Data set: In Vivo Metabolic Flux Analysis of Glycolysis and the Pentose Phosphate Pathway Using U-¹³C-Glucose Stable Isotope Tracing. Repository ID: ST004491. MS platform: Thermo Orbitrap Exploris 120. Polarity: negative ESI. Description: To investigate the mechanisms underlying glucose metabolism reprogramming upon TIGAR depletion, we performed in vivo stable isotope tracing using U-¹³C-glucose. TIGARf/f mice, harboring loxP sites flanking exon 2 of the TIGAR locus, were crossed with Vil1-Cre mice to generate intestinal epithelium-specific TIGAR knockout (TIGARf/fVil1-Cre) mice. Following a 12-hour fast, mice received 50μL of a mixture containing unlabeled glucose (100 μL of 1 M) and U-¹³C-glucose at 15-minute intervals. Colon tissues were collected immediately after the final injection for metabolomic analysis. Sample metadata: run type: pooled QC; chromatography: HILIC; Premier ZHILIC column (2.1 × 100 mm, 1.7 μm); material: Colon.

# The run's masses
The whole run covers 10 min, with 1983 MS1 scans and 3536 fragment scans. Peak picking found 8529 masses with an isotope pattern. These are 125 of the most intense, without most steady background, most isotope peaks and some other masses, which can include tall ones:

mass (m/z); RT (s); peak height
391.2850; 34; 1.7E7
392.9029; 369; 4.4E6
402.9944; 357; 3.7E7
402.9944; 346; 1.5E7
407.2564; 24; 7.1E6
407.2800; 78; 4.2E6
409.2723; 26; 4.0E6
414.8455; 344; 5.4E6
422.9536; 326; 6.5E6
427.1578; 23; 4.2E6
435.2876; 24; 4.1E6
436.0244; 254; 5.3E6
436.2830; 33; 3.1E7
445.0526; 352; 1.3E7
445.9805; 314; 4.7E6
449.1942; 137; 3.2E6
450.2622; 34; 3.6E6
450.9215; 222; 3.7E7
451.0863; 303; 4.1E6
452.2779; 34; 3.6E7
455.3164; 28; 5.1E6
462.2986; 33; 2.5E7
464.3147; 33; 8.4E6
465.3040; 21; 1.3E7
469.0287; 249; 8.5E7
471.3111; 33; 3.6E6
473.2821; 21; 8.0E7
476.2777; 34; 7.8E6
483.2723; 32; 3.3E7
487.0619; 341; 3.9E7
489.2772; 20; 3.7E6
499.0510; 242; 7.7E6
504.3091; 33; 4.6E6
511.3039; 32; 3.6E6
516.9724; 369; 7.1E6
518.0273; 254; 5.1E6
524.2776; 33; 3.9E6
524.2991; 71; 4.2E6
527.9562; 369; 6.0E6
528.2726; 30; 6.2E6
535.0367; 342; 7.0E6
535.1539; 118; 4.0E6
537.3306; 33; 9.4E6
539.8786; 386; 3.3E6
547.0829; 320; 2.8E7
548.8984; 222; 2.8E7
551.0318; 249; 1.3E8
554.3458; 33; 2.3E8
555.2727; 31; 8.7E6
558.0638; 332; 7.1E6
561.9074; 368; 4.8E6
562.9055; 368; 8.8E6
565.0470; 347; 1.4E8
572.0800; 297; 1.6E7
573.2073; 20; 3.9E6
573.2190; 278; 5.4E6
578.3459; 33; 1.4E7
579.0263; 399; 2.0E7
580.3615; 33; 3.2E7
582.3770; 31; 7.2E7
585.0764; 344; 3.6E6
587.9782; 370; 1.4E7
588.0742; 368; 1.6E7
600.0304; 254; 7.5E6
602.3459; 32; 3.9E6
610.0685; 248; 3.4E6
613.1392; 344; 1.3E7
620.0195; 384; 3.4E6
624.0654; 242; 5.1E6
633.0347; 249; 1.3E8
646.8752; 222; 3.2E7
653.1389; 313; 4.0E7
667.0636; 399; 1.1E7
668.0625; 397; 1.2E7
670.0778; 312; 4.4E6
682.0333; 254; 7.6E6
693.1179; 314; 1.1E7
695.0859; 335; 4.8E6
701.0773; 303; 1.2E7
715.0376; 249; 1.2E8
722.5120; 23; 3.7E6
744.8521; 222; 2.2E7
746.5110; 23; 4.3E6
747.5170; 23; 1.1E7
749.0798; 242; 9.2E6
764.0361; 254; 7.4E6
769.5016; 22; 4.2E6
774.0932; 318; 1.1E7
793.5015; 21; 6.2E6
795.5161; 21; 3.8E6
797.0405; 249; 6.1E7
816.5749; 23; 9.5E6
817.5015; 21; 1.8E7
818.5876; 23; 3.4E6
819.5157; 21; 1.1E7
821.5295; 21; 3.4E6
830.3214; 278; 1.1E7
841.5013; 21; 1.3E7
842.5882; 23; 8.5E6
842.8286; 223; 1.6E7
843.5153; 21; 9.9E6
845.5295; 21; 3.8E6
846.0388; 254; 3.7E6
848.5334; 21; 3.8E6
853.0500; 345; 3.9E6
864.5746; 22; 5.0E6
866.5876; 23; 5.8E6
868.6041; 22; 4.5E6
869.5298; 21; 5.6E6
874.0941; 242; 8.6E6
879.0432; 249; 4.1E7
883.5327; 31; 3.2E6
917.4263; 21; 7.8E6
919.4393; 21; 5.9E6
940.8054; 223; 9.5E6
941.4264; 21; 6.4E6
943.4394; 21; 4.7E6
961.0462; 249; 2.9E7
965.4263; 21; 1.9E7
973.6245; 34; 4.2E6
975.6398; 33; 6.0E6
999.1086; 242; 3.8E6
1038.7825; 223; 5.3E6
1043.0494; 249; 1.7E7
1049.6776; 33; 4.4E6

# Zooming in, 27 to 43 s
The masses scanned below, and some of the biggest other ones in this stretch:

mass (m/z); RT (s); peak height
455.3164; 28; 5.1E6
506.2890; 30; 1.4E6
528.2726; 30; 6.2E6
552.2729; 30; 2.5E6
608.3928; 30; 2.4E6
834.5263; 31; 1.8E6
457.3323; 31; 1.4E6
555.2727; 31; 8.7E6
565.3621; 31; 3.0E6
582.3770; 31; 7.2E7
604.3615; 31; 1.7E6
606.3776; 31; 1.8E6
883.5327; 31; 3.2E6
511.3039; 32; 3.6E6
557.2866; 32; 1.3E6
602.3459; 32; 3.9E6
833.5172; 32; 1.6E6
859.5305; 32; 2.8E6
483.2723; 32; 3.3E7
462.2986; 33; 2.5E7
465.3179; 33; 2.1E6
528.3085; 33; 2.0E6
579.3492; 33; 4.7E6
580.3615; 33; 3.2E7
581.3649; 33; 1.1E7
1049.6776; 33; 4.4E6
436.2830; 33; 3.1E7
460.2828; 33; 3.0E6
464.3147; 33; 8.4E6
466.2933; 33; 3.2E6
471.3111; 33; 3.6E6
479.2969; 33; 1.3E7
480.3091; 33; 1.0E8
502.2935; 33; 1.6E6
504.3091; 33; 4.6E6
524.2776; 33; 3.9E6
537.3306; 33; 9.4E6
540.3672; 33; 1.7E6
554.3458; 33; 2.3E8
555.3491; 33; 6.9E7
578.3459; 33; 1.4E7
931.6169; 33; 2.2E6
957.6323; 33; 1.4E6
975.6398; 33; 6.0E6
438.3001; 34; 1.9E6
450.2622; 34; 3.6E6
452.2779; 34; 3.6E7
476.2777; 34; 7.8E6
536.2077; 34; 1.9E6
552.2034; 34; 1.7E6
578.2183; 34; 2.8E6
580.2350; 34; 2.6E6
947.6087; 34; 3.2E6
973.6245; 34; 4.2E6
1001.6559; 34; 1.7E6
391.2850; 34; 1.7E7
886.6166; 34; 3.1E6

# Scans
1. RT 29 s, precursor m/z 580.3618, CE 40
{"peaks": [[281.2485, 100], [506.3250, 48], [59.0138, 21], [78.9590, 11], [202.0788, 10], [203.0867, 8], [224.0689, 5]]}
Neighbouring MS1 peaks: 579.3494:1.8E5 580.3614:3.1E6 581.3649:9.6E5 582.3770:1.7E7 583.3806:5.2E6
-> Composition C28H55NO9P-; not identified further. Class: Glycerophospholipids.
Peaks:
- 506.3250 C25H49NO7P-
- 281.2485 C18H33O2-
- 224.0689 C7H15NO5P-
- 78.9590 O3P-
- 59.0138 C2H3O2-

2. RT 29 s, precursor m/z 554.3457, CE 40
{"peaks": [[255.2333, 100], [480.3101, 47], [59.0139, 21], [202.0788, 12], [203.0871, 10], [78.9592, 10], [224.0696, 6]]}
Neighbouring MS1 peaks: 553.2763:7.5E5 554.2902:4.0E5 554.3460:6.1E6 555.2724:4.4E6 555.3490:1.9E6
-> Composition C26H53NO9P-; not identified further. Class: Glycerophospholipids.
Peaks:
- 480.3101 C23H47NO7P-
- 255.2333 C16H31O2-
- 224.0696 C7H15NO5P-
- 78.9592 O3P-
- 59.0139 C2H3O2-

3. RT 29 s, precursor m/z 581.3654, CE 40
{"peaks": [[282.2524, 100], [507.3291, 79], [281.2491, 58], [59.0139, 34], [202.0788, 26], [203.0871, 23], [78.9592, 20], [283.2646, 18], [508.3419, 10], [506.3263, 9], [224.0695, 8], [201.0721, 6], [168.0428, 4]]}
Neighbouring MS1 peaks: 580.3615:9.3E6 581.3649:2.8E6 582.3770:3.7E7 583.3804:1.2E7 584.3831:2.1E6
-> Best ion formula, uncertain: C28H55NO9P-. Class: Glycerophospholipids. The selected precursor is its M+1 isotope peak.

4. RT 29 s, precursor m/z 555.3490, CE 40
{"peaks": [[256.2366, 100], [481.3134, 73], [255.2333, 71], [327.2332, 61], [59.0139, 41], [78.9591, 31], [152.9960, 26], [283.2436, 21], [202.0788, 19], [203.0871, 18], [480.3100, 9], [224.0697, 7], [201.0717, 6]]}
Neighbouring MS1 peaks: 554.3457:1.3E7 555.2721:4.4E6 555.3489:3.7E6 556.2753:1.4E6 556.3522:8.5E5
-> Composition C26H53NO9P-; not identified further. The selected precursor is its M+1 isotope peak. The spectrum may be mixed.

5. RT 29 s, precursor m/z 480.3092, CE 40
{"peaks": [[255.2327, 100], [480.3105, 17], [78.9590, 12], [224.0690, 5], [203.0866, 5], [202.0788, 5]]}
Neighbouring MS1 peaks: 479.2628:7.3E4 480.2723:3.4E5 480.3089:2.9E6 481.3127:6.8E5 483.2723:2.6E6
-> Comes out with scan 2, which has this ion among its fragments, so it may be a piece formed before the scan. From this scan alone: Composition C23H47NO7P-; not identified further.
Peaks:
- 480.3105 C23H47NO7P- precursor
- 255.2327 C16H31O2-
- 224.0690 C7H15NO5P-
- 78.9590 O3P-

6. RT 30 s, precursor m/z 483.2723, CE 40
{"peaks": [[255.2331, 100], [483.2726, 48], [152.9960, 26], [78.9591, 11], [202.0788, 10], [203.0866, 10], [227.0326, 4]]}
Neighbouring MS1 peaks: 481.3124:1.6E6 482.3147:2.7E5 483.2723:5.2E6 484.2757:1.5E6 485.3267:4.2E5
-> lysophosphatidylglycerol; LPG 16:0; C22H45O9P; [M-H]-.
Peaks:
- 483.2726 C22H44O9P- precursor
- 255.2331 C16H31O2-
- 227.0326 C6H12O7P-
- 152.9960 C3H6O5P-
- 78.9591 O3P-

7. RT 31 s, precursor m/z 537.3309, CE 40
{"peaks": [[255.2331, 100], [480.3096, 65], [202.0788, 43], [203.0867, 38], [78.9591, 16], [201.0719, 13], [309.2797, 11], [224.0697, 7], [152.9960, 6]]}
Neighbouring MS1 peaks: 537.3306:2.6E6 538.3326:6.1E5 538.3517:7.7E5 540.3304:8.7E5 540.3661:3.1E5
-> Ranked ion formulas (unconfirmed): C25H50N2O8P-, score 0.19.

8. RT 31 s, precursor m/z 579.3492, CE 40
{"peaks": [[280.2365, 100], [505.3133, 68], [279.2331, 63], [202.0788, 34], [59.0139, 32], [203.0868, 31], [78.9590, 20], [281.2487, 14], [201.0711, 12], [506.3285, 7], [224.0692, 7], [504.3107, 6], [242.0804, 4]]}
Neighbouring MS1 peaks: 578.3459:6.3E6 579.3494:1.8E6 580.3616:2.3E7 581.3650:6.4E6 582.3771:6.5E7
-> Best ion formula, uncertain: C28H53NO9P-. Class: Glycerophospholipids. The selected precursor is its M+1 isotope peak.

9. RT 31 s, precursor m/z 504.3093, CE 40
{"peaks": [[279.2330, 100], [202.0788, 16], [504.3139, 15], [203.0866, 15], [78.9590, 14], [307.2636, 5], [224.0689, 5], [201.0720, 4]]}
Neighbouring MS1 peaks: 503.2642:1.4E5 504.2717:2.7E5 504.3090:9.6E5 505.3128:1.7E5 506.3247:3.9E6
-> Composition C25H47NO7P-; not identified further.
Peaks:
- 504.3139 C25H47NO7P- precursor
- 307.2636 C20H35O2-
- 279.2330 C18H31O2-
- 224.0689 C7H15NO5P-
- 78.9590 O3P-

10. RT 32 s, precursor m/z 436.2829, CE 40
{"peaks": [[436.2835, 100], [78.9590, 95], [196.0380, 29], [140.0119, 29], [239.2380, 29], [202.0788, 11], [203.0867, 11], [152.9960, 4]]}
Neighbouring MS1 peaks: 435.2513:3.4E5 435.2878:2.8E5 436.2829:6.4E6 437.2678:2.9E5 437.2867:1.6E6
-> Composition C21H43NO6P-; not identified further. Class: Glycerophospholipids.
Peaks:
- 436.2835 C21H43NO6P- precursor
- 239.2380 C16H31O-
- 196.0380 C5H11NO5P-
- 152.9960 C3H6O5P-
- 140.0119 C2H7NO4P-
- 78.9590 O3P-

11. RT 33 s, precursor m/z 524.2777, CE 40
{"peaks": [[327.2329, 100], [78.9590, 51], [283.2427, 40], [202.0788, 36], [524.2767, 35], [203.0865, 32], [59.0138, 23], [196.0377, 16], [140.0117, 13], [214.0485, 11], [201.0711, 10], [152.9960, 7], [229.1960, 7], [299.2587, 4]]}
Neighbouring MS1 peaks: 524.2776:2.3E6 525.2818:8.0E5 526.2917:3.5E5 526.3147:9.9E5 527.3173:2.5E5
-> Level 3: LPE 22:6 | C27H44NO7P | [M-H]-.
Peaks:
- 524.2767 C27H43NO7P- precursor
- 327.2329 C22H31O2-
- 299.2587 C18H35O3-
- 283.2427 C21H31-
- 229.1960 C17H25-
- 214.0485 C5H13NO6P-
- 196.0377 C5H11NO5P-
- 152.9960 C3H6O5P-
- 140.0117 C2H7NO4P-
- 78.9590 O3P-
- 59.0138 C2H3O2-

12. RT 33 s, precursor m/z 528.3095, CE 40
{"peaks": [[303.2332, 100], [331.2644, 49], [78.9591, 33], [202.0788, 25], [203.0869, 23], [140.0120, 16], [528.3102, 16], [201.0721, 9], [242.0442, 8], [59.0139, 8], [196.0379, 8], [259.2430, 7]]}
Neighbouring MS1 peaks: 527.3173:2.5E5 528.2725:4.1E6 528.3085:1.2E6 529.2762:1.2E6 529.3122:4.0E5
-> Best ion formula, uncertain: C27H47NO7P-. The spectrum may be mixed.
Peaks:
- 528.3102 C27H47NO7P- precursor
- 331.2644 C22H35O2-
- 303.2332 C20H31O2-
- 259.2430 C19H31-
- 242.0442 C6H13NO7P-
- 196.0379 C5H11NO5P-
- 140.0120 C2H7NO4P-
- 78.9591 O3P-
- 59.0139 C2H3O2-

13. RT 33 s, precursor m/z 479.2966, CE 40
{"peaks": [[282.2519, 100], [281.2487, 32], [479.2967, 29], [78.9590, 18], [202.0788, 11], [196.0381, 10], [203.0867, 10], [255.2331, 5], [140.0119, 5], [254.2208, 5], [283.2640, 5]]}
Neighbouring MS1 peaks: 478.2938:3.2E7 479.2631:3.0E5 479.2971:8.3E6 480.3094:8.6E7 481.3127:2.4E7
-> Composition C23H45NO7P-; not identified further. The selected precursor is its M+1 isotope peak.

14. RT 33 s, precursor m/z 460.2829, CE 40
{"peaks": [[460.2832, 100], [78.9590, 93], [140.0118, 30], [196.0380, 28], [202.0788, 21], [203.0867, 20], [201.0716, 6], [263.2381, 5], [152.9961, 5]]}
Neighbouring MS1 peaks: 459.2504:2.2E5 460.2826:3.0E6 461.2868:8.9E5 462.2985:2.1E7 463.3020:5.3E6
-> A weak lead: LPE O-18:3, C23H44NO6P, [M-H]-.
Peaks:
- 460.2832 C23H43NO6P- precursor
- 263.2381 C18H31O-
- 196.0380 C5H11NO5P-
- 152.9961 C3H6O5P-
- 140.0118 C2H7NO4P-
- 78.9590 O3P-

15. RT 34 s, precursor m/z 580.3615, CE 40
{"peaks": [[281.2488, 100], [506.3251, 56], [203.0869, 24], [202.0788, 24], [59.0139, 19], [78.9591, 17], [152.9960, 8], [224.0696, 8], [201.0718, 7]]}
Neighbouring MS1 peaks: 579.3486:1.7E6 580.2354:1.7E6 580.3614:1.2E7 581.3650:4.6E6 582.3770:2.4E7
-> Composition C28H55NO9P-; not identified further. Class: Glycerophospholipids.
Peaks:
- 506.3251 C25H49NO7P-
- 281.2488 C18H33O2-
- 224.0696 C7H15NO5P-
- 152.9960 C3H6O5P-
- 78.9591 O3P-
- 59.0139 C2H3O2-

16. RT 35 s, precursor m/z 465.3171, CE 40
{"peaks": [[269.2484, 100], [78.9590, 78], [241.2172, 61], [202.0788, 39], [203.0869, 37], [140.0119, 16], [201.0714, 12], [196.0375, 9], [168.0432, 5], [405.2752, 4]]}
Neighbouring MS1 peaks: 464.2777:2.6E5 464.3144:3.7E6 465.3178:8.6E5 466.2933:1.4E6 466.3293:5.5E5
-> Probably LPE O-18:1, C23H48NO6P, as [M-H]-. The selected precursor is its M+1 isotope peak.

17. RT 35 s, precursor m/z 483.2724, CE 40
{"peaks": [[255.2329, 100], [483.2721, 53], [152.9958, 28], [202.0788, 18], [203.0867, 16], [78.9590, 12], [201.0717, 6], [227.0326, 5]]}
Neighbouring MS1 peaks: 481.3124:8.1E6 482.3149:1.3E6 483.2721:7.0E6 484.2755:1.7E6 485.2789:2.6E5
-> Lipid: LPG 16:0 (C22H45O9P, [M-H]-). The spectrum gives chain length, not branching or attachment site.
Peaks:
- 483.2721 C22H44O9P- precursor
- 255.2329 C16H31O2-
- 227.0326 C6H12O7P-
- 152.9958 C3H6O5P-
- 78.9590 O3P-

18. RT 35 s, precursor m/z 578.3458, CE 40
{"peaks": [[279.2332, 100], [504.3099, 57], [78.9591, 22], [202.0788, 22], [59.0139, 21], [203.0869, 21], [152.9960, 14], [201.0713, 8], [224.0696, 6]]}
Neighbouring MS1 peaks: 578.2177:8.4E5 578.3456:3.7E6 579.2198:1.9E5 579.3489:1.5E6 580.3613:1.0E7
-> Probably LPC 18:2, C26H50NO7P, as [M+CH3COO]-.
Peaks:
- 504.3099 C25H47NO7P-
- 279.2332 C18H31O2-
- 224.0696 C7H15NO5P-
- 152.9960 C3H6O5P-
- 78.9591 O3P-
- 59.0139 C2H3O2-

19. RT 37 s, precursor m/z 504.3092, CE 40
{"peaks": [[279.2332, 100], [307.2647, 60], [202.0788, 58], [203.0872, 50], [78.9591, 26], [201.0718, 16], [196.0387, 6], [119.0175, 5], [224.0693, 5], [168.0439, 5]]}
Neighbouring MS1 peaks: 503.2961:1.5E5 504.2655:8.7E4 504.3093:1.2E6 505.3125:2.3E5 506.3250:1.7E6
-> Appears at about the same time as scan 18, which has this ion among its fragments, so it may be a piece formed before the scan. Without that clue: LPE 20:2, C25H48NO7P, [M-H]-; lysophosphatidylethanolamine by its class-specific fragments.
Peaks:
- 307.2647 C20H35O2-
- 279.2332 C18H31O2-
- 224.0693 C7H15NO5P-
- 196.0387 C5H11NO5P-
- 168.0439 C4H11NO4P-
- 78.9591 O3P-

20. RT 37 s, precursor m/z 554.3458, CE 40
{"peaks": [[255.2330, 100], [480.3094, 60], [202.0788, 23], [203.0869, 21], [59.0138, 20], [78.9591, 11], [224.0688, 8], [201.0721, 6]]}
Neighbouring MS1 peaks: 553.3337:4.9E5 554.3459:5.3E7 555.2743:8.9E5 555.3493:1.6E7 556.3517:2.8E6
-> Composition C26H53NO9P-; not identified further. Class: Glycerophospholipids.
Peaks:
- 480.3094 C23H47NO7P-
- 255.2330 C16H31O2-
- 224.0688 C7H15NO5P-
- 78.9591 O3P-
- 59.0138 C2H3O2-

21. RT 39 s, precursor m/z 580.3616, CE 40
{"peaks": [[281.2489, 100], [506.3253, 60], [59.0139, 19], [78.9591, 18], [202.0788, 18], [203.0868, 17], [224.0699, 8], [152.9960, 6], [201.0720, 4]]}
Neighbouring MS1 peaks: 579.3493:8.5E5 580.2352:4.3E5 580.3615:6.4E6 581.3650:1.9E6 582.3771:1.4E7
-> Composition C28H55NO9P-; not identified further. Class: Glycerophospholipids.
Peaks:
- 506.3253 C25H49NO7P-
- 281.2489 C18H33O2-
- 224.0699 C7H15NO5P-
- 152.9960 C3H6O5P-
- 78.9591 O3P-
- 59.0139 C2H3O2-

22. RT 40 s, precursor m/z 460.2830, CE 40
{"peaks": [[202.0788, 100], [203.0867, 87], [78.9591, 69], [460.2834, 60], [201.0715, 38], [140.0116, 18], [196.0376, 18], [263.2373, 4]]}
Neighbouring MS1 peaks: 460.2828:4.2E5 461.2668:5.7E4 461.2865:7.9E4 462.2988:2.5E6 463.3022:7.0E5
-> Best ion formula, uncertain: C23H43NO6P-. This ion alone may not settle the call.
Peaks:
- 460.2834 C23H43NO6P- precursor
- 263.2373 C18H31O-
- 196.0376 C5H11NO5P-
- 140.0116 C2H7NO4P-
- 78.9591 O3P-

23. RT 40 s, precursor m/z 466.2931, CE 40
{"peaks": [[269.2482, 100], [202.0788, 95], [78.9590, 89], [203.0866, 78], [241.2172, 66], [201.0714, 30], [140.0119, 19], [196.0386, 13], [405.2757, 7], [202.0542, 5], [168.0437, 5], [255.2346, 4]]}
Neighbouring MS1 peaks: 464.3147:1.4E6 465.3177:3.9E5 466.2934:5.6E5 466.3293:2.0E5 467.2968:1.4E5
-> LPE 17:0, C22H46NO7P, [M-H]-; lysophosphatidylethanolamine by its class-specific fragments. Branching and the place of the chain on the backbone are not determined.
Peaks:
- 269.2482 C17H33O2-
- 241.2172 C15H29O2-
- 196.0386 C5H11NO5P-
- 168.0437 C4H11NO4P-
- 140.0119 C2H7NO4P-
- 78.9590 O3P-

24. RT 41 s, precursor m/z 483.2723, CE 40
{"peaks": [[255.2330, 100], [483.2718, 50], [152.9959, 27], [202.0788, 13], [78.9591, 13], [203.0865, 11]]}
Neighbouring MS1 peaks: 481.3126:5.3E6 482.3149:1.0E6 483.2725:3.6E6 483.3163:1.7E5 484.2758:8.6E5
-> Level 3: LPG 16:0 | C22H45O9P | [M-H]-.
Peaks:
- 483.2718 C22H44O9P- precursor
- 255.2330 C16H31O2-
- 152.9959 C3H6O5P-
- 78.9591 O3P-

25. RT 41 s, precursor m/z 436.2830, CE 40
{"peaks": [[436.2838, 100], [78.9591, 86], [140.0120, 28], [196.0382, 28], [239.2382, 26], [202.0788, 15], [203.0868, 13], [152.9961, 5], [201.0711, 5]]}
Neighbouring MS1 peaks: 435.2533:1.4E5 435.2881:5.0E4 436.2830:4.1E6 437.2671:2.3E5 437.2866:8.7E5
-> Composition C21H43NO6P-; not identified further. Class: Glycerophospholipids.
Peaks:
- 436.2838 C21H43NO6P- precursor
- 239.2382 C16H31O-
- 196.0382 C5H11NO5P-
- 152.9961 C3H6O5P-
- 140.0120 C2H7NO4P-
- 78.9591 O3P-

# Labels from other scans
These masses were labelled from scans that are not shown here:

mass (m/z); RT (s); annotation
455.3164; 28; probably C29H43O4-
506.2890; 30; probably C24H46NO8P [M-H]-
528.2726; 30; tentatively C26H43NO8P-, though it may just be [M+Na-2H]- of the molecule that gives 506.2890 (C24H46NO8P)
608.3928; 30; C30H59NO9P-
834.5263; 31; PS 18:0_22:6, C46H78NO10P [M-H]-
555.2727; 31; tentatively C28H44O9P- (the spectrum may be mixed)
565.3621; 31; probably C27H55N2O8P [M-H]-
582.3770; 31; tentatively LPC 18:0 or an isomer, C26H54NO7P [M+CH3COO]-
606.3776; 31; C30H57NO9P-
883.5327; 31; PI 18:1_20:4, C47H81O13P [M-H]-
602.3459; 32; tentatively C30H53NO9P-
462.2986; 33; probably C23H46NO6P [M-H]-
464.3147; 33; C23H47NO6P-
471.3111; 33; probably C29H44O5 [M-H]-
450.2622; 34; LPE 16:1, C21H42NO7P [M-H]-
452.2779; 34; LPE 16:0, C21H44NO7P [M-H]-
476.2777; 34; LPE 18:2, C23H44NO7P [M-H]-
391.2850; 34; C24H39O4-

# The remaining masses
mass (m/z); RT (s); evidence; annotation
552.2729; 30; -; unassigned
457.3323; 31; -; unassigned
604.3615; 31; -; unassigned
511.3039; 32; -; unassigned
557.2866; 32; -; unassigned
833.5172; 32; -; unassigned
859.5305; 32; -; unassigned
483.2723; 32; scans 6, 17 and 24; LPG 16:0, C22H45O9P [M-H]-
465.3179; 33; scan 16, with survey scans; probably an isotope peak of 464.3147
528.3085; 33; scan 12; tentatively C27H47NO7P- (the spectrum may be mixed)
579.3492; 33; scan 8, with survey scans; probably an isotope peak of 578.3459
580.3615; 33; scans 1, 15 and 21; C28H55NO9P-
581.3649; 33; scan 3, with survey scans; probably an isotope peak of 580.3615
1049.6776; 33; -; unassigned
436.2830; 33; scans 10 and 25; C21H43NO6P-
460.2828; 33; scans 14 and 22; tentatively LPE O-18:3, C23H44NO6P [M-H]-
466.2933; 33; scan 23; LPE 17:0, C22H46NO7P [M-H]-
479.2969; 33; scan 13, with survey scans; probably an isotope peak of 478.2935
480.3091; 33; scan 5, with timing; C23H47NO7P-, probably an in-source fragment of the molecule that gives 554.3458 (C26H53NO9P-)
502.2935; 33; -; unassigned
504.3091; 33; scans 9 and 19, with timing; LPE 20:2, C25H48NO7P [M-H]-, though it may just be an in-source fragment of the molecule that gives 578.3459 (likely LPC 18:2)
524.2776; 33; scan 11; LPE 22:6, C27H44NO7P [M-H]-
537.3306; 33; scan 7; unassigned
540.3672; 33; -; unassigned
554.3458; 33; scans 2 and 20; C26H53NO9P-
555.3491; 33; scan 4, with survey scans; probably an isotope peak of 554.3458
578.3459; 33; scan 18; likely LPC 18:2, C26H50NO7P [M+CH3COO]-
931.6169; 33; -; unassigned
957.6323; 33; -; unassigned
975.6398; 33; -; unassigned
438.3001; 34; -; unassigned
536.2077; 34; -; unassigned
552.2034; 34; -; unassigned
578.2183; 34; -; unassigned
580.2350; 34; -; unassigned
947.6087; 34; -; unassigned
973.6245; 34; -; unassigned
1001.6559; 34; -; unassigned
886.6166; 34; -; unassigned